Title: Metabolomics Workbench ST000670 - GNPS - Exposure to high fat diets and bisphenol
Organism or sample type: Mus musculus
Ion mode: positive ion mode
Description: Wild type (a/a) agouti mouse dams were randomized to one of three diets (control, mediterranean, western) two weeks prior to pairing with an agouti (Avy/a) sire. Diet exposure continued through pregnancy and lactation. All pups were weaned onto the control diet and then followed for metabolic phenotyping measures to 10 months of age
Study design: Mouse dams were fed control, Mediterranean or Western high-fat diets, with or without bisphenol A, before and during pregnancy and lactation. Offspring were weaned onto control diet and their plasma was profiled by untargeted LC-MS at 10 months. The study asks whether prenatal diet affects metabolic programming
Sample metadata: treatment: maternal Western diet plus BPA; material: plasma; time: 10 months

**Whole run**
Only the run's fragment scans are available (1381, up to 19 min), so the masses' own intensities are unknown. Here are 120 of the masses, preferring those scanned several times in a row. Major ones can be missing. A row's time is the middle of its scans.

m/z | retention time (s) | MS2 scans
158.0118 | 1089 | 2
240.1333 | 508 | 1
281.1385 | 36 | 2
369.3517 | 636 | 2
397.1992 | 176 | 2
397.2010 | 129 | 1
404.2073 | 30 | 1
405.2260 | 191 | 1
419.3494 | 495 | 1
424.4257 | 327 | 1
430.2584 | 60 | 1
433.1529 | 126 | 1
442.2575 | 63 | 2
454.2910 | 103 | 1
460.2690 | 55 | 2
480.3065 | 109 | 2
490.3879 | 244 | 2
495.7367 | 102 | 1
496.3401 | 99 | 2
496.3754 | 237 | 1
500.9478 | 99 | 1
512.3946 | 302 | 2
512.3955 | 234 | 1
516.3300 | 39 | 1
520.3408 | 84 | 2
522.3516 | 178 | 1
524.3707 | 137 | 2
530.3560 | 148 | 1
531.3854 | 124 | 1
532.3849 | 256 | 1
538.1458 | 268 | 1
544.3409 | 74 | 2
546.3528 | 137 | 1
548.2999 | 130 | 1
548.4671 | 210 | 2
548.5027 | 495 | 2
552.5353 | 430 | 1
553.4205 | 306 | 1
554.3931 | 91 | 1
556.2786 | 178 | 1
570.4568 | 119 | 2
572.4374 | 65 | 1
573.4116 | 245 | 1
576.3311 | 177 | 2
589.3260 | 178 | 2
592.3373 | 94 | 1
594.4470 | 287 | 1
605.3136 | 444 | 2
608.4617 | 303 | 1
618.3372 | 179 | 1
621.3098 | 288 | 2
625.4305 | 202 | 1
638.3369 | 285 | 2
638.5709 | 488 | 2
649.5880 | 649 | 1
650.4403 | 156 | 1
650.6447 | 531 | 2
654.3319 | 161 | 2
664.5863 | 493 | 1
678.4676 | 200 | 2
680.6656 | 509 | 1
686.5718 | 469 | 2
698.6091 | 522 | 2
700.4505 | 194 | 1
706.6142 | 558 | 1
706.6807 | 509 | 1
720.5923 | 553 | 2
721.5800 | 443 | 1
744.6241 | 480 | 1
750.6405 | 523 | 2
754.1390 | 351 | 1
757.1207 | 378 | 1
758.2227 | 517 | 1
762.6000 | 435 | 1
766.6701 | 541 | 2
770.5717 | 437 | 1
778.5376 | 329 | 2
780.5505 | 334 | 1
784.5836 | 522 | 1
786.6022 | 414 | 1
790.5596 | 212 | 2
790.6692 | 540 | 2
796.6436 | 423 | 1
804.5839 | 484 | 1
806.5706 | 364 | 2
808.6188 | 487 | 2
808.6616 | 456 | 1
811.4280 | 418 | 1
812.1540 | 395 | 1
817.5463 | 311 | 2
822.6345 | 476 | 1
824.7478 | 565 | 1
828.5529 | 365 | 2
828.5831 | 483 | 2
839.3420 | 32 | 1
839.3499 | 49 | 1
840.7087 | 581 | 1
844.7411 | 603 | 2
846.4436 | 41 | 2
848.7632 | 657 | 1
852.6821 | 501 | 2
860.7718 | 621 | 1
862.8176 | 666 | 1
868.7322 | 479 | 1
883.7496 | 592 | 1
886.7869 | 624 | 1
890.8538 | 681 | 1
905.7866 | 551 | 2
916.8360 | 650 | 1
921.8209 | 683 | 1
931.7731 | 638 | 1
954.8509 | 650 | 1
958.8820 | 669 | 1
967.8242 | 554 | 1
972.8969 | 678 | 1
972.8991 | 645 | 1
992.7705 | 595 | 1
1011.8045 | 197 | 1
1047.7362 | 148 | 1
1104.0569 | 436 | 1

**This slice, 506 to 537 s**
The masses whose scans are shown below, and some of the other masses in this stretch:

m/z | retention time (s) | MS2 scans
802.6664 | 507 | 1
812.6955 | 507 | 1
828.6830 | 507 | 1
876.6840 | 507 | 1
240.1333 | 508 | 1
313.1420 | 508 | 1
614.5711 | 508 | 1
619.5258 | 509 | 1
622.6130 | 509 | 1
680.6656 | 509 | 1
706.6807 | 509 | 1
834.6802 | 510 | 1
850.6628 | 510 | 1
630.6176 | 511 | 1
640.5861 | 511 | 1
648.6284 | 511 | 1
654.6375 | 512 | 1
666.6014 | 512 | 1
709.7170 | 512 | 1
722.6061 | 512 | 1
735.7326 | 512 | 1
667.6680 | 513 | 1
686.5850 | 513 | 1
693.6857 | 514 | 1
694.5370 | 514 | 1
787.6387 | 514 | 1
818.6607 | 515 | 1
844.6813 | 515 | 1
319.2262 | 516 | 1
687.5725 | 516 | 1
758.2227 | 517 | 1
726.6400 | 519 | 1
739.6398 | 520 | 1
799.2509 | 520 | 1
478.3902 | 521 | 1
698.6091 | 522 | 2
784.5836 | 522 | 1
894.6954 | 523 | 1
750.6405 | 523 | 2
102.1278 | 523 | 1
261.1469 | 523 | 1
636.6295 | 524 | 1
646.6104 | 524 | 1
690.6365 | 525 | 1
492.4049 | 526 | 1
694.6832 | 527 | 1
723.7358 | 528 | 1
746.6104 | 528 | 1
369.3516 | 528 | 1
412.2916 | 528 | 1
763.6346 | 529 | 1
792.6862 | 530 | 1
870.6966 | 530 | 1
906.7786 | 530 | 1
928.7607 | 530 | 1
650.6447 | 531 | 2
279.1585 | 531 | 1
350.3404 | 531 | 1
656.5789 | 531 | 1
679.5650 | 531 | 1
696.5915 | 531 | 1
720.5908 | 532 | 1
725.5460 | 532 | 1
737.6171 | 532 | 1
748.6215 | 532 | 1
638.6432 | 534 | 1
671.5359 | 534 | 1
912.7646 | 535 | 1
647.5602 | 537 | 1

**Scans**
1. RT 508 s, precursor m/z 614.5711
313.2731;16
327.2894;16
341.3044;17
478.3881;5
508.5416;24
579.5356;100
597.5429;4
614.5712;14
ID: Composition C37H76NO5+; not identified further. Estimated probability 1.00.
Peak formulas, by exact mass: 614.5712 precursor | 579.5356 C37H71O4+ (H2O + NH3 lost) | 508.5416 C34H70NO+ | 341.3044 C21H41O3+ | 327.2894 C20H39O3+ | 313.2731 C19H37O3+

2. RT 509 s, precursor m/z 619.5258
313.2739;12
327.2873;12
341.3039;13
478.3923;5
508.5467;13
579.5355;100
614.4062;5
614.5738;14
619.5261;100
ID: Ion formula probably C37H72NaO5+.
Peak formulas, by exact mass: 619.5261 precursor | 341.3039 C21H41O3+ | 327.2873 C20H39O3+ | 313.2739 C19H37O3+

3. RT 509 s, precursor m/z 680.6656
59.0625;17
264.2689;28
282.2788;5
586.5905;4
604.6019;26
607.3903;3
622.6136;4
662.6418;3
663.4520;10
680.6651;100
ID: Likely inorganic or metal-containing ion. A better scan would help confirm this. Estimated probability 0.72.

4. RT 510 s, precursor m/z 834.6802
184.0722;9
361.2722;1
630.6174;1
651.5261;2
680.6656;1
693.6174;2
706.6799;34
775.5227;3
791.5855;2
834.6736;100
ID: [M+Na]+ of HexCer 42:1;O2, C48H93NO8. Another ion of the same compound would help confirm this. Estimated probability 0.93.

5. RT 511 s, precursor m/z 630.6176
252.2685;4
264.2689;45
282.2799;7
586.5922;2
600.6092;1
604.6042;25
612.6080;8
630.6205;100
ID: Composition C42H80NO2+; not identified further. Estimated probability 1.00.
Peak formulas, by exact mass: 630.6205 precursor | 612.6080 C42H78NO+ (H2O lost) | 604.6042 C40H78NO2+ (C2H2 lost) | 586.5922 C40H76NO+ (C2H4O lost) | 282.2799 C18H36NO+ | 264.2689 C18H34N+ | 252.2685 C17H34N+

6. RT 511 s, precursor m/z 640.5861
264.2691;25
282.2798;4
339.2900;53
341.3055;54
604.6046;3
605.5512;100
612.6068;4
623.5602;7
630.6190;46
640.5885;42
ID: Composition C39H78NO5+; not identified further. Estimated probability 1.00. Likely class: Glycerolipids.
Peak formulas, by exact mass: 640.5885 precursor | 623.5602 C39H75O5+ (NH3 lost) | 605.5512 C39H73O4+ (H2O + NH3 lost) | 341.3055 C21H41O3+ | 339.2900 C21H39O3+ | 264.2691 C18H34N+

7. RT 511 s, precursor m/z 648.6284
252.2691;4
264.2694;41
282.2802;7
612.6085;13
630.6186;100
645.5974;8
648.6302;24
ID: Lipid: Cer 18:1;O2/24:1 (C42H81NO3, [M+H]+). Double-bond positions are not determined.
Peak formulas, by exact mass: 648.6302 precursor | 630.6186 C42H80NO2+ (H2O lost) | 612.6085 C42H78NO+ (2 H2O lost) | 282.2802 C18H36NO+ | 264.2694 C18H34N+

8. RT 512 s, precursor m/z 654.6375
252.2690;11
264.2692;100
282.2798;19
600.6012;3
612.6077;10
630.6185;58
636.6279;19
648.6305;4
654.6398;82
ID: C41H84NO4+; most likely C41H83NO4 as [M+H]+. No structure assigned. Estimated probability 0.77. Likely class: Sphingolipids.
Peak formulas, by exact mass: 654.6398 precursor | 636.6279 C41H82NO3+ (H2O lost) | 282.2798 C18H36NO+ | 264.2692 C18H34N+ | 252.2690 C17H34N+

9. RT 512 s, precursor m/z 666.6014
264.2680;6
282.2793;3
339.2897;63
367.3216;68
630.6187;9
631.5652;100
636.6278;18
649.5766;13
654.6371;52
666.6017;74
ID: DG 18:1_20:1, C41H76O5, [M+NH4]+; diacylglycerol by its class-specific fragments.
Peak formulas, by exact mass: 666.6017 precursor | 649.5766 C41H77O5+ (NH3 lost) | 631.5652 C41H75O4+ (H2O + NH3 lost) | 367.3216 C23H43O3+ | 339.2897 C21H39O3+ | 264.2680 C18H34N+

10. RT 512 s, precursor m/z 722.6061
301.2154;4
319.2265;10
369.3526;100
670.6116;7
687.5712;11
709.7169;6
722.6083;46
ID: [M+NH4]+ of CE 20:4;O2, C47H76O4. Estimated probability 0.93.
Peak formulas, by exact mass: 722.6083 precursor | 687.5712 C47H75O3+ (H2O + NH3 lost) | 369.3526 C27H45+ | 319.2265 C20H31O3+ | 301.2154 C20H29O2+

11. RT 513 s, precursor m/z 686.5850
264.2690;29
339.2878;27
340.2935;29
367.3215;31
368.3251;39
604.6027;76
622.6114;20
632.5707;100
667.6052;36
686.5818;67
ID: Elutes with scan 7, and together they fit one molecule, C42H81NO3, as [M+H]+ there and [M+K]+ here. Tentatively the lipid Cer 42:2;O2 (C42H81NO3, [M+K]+). Another ion of the same compound would help confirm this. Estimated probability 0.70.
Peak formulas, by exact mass: 686.5818 precursor | 632.5707 C39H79KNO2+ (C3H2O lost) | 622.6114 C40H80NO3+ (C2HK lost) | 604.6027 C40H78NO2+ (C2H3KO lost) | 367.3215 C23H43O3+ | 339.2878 C21H39O3+ | 264.2690 C18H34N+

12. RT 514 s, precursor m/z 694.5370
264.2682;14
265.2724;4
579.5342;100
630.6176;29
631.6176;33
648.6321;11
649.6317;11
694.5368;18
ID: Likely inorganic or metal-containing ion. Estimated probability 0.80.

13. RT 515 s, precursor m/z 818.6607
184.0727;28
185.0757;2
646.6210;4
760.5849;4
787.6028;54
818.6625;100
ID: [M+H]+ of PC 38:0, C46H92NO8P (rule-based lipid annotation).
Peak formulas, by exact mass: 818.6625 precursor | 760.5849 C42H83NO8P+ (C4H10 lost) | 184.0727 C5H15NO4P+

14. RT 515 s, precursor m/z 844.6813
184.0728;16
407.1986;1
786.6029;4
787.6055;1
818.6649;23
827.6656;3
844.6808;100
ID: Fragments are those of a phosphatidylcholine. Mass fits PC 40:1, C48H94NO8P, as [M+H]+. Sum composition; the individual chains are not resolved.
Peak formulas, by exact mass: 844.6808 precursor | 818.6649 C46H93NO8P+ (C2H2 lost) | 786.6029 C44H85NO8P+ (C4H10 lost) | 184.0728 C5H15NO4P+

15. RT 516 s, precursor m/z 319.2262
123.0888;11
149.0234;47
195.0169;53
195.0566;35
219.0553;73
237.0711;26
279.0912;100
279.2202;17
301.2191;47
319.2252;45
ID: Ion formula probably C20H31O3+. Some main peaks are unassigned, so the spectrum may be mixed.

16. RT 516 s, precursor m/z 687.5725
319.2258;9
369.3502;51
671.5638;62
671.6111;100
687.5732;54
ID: Ion formula probably C47H75O3+. A better scan would help confirm this. Some main peaks are unassigned, so the spectrum may be mixed.

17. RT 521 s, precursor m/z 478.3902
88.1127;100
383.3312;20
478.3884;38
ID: Ion formula probably C29H52NO4+. A better scan would help confirm this. Estimated probability 0.73.
Peak formulas, by exact mass: 478.3884 precursor | 383.3312 C27H43O+ | 88.1127 C5H14N+

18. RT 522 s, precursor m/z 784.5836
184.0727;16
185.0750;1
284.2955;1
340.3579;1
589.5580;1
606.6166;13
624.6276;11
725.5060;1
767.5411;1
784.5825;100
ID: C44H83NO8P+; most likely C44H82NO8P as [M+H]+. No structure assigned. Estimated probability 0.73.
Peak formulas, by exact mass: 784.5825 precursor | 725.5060 C41H74O8P+ (C3H9N lost) | 606.6166 C40H80NO2+ | 589.5580 C39H73O3+ | 340.3579 C22H46NO+ | 284.2955 C18H38NO+ | 184.0727 C5H15NO4P+

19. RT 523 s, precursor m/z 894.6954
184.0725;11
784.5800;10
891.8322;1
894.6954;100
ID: Likely the lipid PC 44:4 (C52H96NO8P, [M+H]+). Estimated probability 0.82.
Peak formulas, by exact mass: 894.6954 precursor | 784.5800 C44H83NO8P+ | 184.0725 C5H15NO4P+

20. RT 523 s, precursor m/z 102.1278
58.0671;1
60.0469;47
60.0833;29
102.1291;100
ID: Ion formula probably C6H16N+.

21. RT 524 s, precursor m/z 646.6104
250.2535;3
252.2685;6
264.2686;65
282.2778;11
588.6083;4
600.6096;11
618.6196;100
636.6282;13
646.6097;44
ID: Tentatively the lipid Cer 40:0;O2 (C40H81NO3, [M+Na]+). Another ion of the same compound would help confirm this. Estimated probability 0.57.
Peak formulas, by exact mass: 646.6097 precursor | 618.6196 C39H81NNaO2+ (CO lost) | 600.6096 C39H79NNaO+ (CH2O2 lost) | 282.2778 C18H36NO+ | 264.2686 C18H34N+ | 252.2685 C17H34N+

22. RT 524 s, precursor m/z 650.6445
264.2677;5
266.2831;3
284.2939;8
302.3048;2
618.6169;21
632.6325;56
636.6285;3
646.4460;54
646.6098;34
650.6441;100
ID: C42H84NO3+; most likely C42H83NO3 as [M+H]+. No structure assigned.

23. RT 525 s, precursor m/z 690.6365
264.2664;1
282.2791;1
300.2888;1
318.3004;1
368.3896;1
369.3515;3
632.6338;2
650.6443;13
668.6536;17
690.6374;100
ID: Likely inorganic or metal-containing ion. Estimated probability 0.80.

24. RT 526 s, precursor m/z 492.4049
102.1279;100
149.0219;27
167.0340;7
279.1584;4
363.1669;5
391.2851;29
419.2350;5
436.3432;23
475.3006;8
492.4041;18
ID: Ion formula probably C30H54NO4+. Estimated probability 0.79.
Peak formulas, by exact mass: 492.4041 precursor | 436.3432 C26H46NO4+ (C4H8 lost) | 391.2851 C24H39O4+ | 279.1584 C16H23O4+ | 167.0340 C8H7O4+ | 102.1279 C6H16N+

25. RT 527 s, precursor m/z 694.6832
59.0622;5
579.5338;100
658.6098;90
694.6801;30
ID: Likely inorganic or metal-containing ion. Estimated probability 0.80.

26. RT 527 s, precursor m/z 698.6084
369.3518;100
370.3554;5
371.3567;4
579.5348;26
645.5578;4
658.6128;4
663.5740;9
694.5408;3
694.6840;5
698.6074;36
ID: C45H80NO4+; most likely C45H76O4 as [M+NH4]+. No structure assigned. Estimated probability 0.95.
Peak formulas, by exact mass: 698.6074 precursor | 663.5740 C45H75O3+ (H2O + NH3 lost) | 645.5578 C45H73O2+ (2 H2O + NH3 lost) | 579.5348 C37H71O4+ | 369.3518 C27H45+

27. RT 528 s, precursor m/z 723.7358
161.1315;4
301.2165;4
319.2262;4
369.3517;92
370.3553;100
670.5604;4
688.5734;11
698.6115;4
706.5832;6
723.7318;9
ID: Candidate ion formulas, none certain: C46H95N2O3+, score 0.29.

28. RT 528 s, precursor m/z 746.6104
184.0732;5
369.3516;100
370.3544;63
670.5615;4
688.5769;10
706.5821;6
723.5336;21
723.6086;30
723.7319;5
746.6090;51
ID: Likely the lipid CE 22:6;O2 (C49H76O4, [M+NH4]+).

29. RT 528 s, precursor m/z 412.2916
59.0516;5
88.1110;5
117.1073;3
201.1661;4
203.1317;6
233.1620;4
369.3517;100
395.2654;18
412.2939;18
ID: Precursor loses NH3 to 395.2654. Low-mass fragments fit 88.1110 C5H14N+.

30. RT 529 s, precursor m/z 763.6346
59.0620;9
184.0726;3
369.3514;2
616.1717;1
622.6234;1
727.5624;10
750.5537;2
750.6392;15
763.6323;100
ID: Ion formula probably C49H83N2O4+. Another ion of the same compound would help confirm this.

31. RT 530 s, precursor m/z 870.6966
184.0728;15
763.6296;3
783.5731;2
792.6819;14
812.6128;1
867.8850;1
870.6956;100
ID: [M+H]+ of PC 42:2, C50H96NO8P (rule-based lipid annotation). Sum composition; the individual chains are not resolved.
Peak formulas, by exact mass: 870.6956 precursor | 812.6128 C46H87NO8P+ (C4H10 lost) | 184.0728 C5H15NO4P+

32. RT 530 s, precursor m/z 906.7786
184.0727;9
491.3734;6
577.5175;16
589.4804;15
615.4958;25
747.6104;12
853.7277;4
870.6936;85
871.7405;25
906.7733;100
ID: Composition C55H104NO8+; not identified further. A better scan would help confirm this.

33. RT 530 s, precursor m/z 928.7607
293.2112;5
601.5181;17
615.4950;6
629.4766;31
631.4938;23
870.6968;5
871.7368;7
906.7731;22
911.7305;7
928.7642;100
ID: C57H102NO8+; most likely C57H98O8 as [M+NH4]+. No structure assigned. Estimated probability 0.84.
Peak formulas, by exact mass: 928.7642 precursor | 911.7305 C57H99O8+ (NH3 lost) | 871.7368 C55H99O7+ (C2H3NO lost) | 631.4938 C39H67O6+ | 629.4766 C39H65O6+ | 615.4950 C39H67O5+ | 601.5181 C39H69O4+ | 293.2112 C18H29O3+

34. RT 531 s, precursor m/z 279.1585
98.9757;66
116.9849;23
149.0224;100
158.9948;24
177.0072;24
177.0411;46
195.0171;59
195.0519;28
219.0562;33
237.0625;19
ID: C16H23O4+; most likely C16H22O4 as [M+H]+. No structure assigned. Some main peaks are unassigned, so the spectrum may be mixed.

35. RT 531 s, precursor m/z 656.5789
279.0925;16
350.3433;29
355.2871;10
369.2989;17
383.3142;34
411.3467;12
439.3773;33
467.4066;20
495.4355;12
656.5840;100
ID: Ion formula probably C39H78NO6+. Estimated probability 0.85.
Peak formulas, by exact mass: 656.5840 precursor | 467.4066 C29H55O4+ | 439.3773 C27H51O4+ | 411.3467 C25H47O4+ | 383.3142 C23H43O4+ | 369.2989 C22H41O4+ | 350.3433 C23H44NO+

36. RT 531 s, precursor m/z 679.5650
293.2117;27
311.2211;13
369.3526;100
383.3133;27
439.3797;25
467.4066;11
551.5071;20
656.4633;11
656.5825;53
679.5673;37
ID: Ion formula probably C45H75O4+. Estimated probability 0.69. Likely class: Steroids and steroid derivatives. A better scan would help confirm this.
Peak formulas, by exact mass: 679.5673 precursor | 551.5071 C35H67O4+ | 467.4066 C29H55O4+ | 439.3797 C27H51O4+ | 383.3133 C23H43O4+ | 369.3526 C27H45+ | 311.2211 C18H31O4+ | 293.2117 C18H29O3+

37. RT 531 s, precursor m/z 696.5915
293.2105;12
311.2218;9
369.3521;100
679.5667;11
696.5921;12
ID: C45H78NO4+; most likely C45H74O4 as [M+NH4]+. No structure assigned. Estimated probability 0.99. Likely class: Steroids and steroid derivatives.
Peak formulas, by exact mass: 696.5921 precursor | 679.5667 C45H75O4+ (NH3 lost) | 369.3521 C27H45+ | 311.2218 C18H31O4+ | 293.2105 C18H29O3+

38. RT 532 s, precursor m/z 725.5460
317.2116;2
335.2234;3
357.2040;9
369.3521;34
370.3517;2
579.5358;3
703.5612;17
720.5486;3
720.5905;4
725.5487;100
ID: [M+Na]+ of C47H74O4; best candidate, uncertain: CCCCCC(O)C=CC1C(=O)C=CC1CC=CCCCC(=O)OC1CCC2(C)C(=CCC3C2CCC2(C)C(C(C)CCCC(C)C)CCC32)C1. Another ion of the same compound would help confirm this. Estimated probability 0.60.
Peak formulas, by exact mass: 725.5487 precursor | 335.2234 C20H31O4+ | 317.2116 C20H29O3+

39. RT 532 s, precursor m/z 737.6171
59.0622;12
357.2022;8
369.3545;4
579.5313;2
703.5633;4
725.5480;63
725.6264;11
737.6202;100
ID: Composition C47H81N2O4+; not identified further. Another ion of the same compound would help confirm this.

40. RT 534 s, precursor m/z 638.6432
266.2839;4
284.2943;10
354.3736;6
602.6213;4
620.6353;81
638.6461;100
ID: Composition C41H84NO3+; not identified further. Estimated probability 1.00.
Peak formulas, by exact mass: 638.6461 precursor | 620.6353 C41H82NO2+ (H2O lost) | 602.6213 C41H80NO+ (2 H2O lost) | 354.3736 C23H48NO+ | 284.2943 C18H38NO+ | 266.2839 C18H36N+

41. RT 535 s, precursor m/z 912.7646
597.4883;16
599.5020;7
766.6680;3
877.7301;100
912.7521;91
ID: Ion formula probably C57H102NO7+.
Peak formulas, by exact mass: 877.7301 C57H97O6+ (H2O + NH3 lost) | 599.5020 C39H67O4+ | 597.4883 C39H65O4+

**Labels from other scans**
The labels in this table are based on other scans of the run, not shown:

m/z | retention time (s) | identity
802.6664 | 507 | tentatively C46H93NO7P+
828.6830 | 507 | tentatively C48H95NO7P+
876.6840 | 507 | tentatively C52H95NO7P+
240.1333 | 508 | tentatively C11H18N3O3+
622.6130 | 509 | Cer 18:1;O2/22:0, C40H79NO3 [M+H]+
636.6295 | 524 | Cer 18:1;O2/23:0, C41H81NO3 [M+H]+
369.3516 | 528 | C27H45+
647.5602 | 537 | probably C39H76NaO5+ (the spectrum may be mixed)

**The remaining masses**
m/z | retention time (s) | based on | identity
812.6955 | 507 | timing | probably [M+H]+ of the molecule that gives 834.6802 (likely HexCer 42:1;O2)
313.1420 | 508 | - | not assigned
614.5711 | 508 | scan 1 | C37H76NO5+
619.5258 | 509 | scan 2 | tentatively C37H72NaO5+
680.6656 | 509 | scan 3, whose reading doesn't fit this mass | not assigned
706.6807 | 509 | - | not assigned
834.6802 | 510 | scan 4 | likely HexCer 42:1;O2, C48H93NO8 [M+Na]+
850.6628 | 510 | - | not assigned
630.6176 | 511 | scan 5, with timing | probably [M+H-H2O]+ of the molecule that gives 648.6284 (Cer 18:1;O2/24:1)
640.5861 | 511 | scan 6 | C39H78NO5+
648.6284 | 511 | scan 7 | Cer 18:1;O2/24:1, C42H81NO3 [M+H]+
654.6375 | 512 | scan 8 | probably C41H83NO4 [M+H]+
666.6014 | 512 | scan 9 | DG 18:1_20:1, C41H76O5 [M+NH4]+
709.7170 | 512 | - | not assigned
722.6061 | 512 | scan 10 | CE 20:4;O2, C47H76O4 [M+NH4]+
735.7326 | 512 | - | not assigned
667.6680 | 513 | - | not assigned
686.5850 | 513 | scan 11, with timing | probably [M+K]+ of the molecule that gives 648.6284 (Cer 18:1;O2/24:1)
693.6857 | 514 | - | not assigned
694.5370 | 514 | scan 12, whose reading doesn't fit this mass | not assigned
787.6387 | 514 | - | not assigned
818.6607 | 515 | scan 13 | PC 38:0, C46H92NO8P [M+H]+
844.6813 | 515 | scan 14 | PC 40:1, C48H94NO8P [M+H]+
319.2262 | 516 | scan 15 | tentatively C20H31O3+ (the spectrum may be mixed)
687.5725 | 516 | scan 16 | tentatively C47H75O3+ (the spectrum may be mixed)
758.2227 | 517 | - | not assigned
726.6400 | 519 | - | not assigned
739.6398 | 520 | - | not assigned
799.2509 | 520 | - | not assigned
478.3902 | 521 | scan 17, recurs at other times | tentatively C29H52NO4+ (perhaps background, or a peak's tail)
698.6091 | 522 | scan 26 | probably C45H76O4 [M+NH4]+
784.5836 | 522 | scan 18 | probably C44H82NO8P [M+H]+
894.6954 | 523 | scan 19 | likely PC 44:4, C52H96NO8P [M+H]+
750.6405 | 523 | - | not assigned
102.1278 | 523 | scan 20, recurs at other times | tentatively C6H16N+ (perhaps background, or a peak's tail)
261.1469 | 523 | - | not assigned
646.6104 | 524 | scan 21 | tentatively Cer 40:0;O2, C40H81NO3 [M+Na]+
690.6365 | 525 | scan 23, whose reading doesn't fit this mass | not assigned
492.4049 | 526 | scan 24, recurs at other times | tentatively C30H54NO4+ (perhaps background, or a peak's tail)
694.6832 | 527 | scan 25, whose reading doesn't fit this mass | not assigned
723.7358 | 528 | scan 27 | not assigned
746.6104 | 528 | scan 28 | likely CE 22:6;O2, C49H76O4 [M+NH4]+
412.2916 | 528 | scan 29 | not assigned
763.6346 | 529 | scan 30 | tentatively C49H83N2O4+
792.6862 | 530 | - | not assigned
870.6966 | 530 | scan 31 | PC 42:2, C50H96NO8P [M+H]+
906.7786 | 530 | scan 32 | probably C55H104NO8+
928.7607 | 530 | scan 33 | probably C57H98O8 [M+NH4]+
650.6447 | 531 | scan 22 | probably C42H83NO3 [M+H]+
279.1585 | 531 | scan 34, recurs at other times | probably C16H22O4 [M+H]+ (the spectrum may be mixed) (perhaps background, or a peak's tail)
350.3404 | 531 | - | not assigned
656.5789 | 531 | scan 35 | tentatively C39H78NO6+
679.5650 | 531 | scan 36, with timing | probably [M+H]+ of the molecule that gives 696.5915 (C45H74O4)
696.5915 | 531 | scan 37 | probably C45H74O4 [M+NH4]+
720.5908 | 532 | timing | probably [M+NH4]+ of the molecule that gives 725.5460 (C47H74O4)
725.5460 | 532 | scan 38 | tentatively CCCCCC(O)C=CC1C(=O)C=CC1CC=CCCCC(=O)OC1CCC2(C)C(=CCC3C2CCC2(C)C(C(C)CCCC(C)C)CCC32)C1, C47H74O4 [M+Na]+
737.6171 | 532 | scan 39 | probably C47H81N2O4+
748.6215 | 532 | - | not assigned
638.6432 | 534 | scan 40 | C41H84NO3+
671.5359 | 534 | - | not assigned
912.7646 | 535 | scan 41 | tentatively C57H102NO7+

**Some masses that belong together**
- At 510 s, 2 masses probably come from one molecule, likely HexCer 42:1;O2 (C48H93NO8): 834.6802 [M+Na]+ and 812.6955 [M+H]+.
- At 511 s, 3 masses probably come from one molecule, Cer 18:1;O2/24:1 (C42H81NO3): 648.6284 [M+H]+, 686.5850 [M+K]+ and 630.6176 [M+H-H2O]+.
- At 531 s, 2 masses probably come from one molecule, C45H74O4: 696.5915 [M+NH4]+ and 679.5650 [M+H]+.
- At 532 s, 2 masses probably come from one molecule, tentatively CCCCCC(O)C=CC1C(=O)C=CC1CC=CCCCC(=O)OC1CCC2(C)C(=CCC3C2CCC2(C)C(C(C)CCCC(C)C)CCC32)C1 (C47H74O4): 725.5460 [M+Na]+ and 720.5908 [M+NH4]+.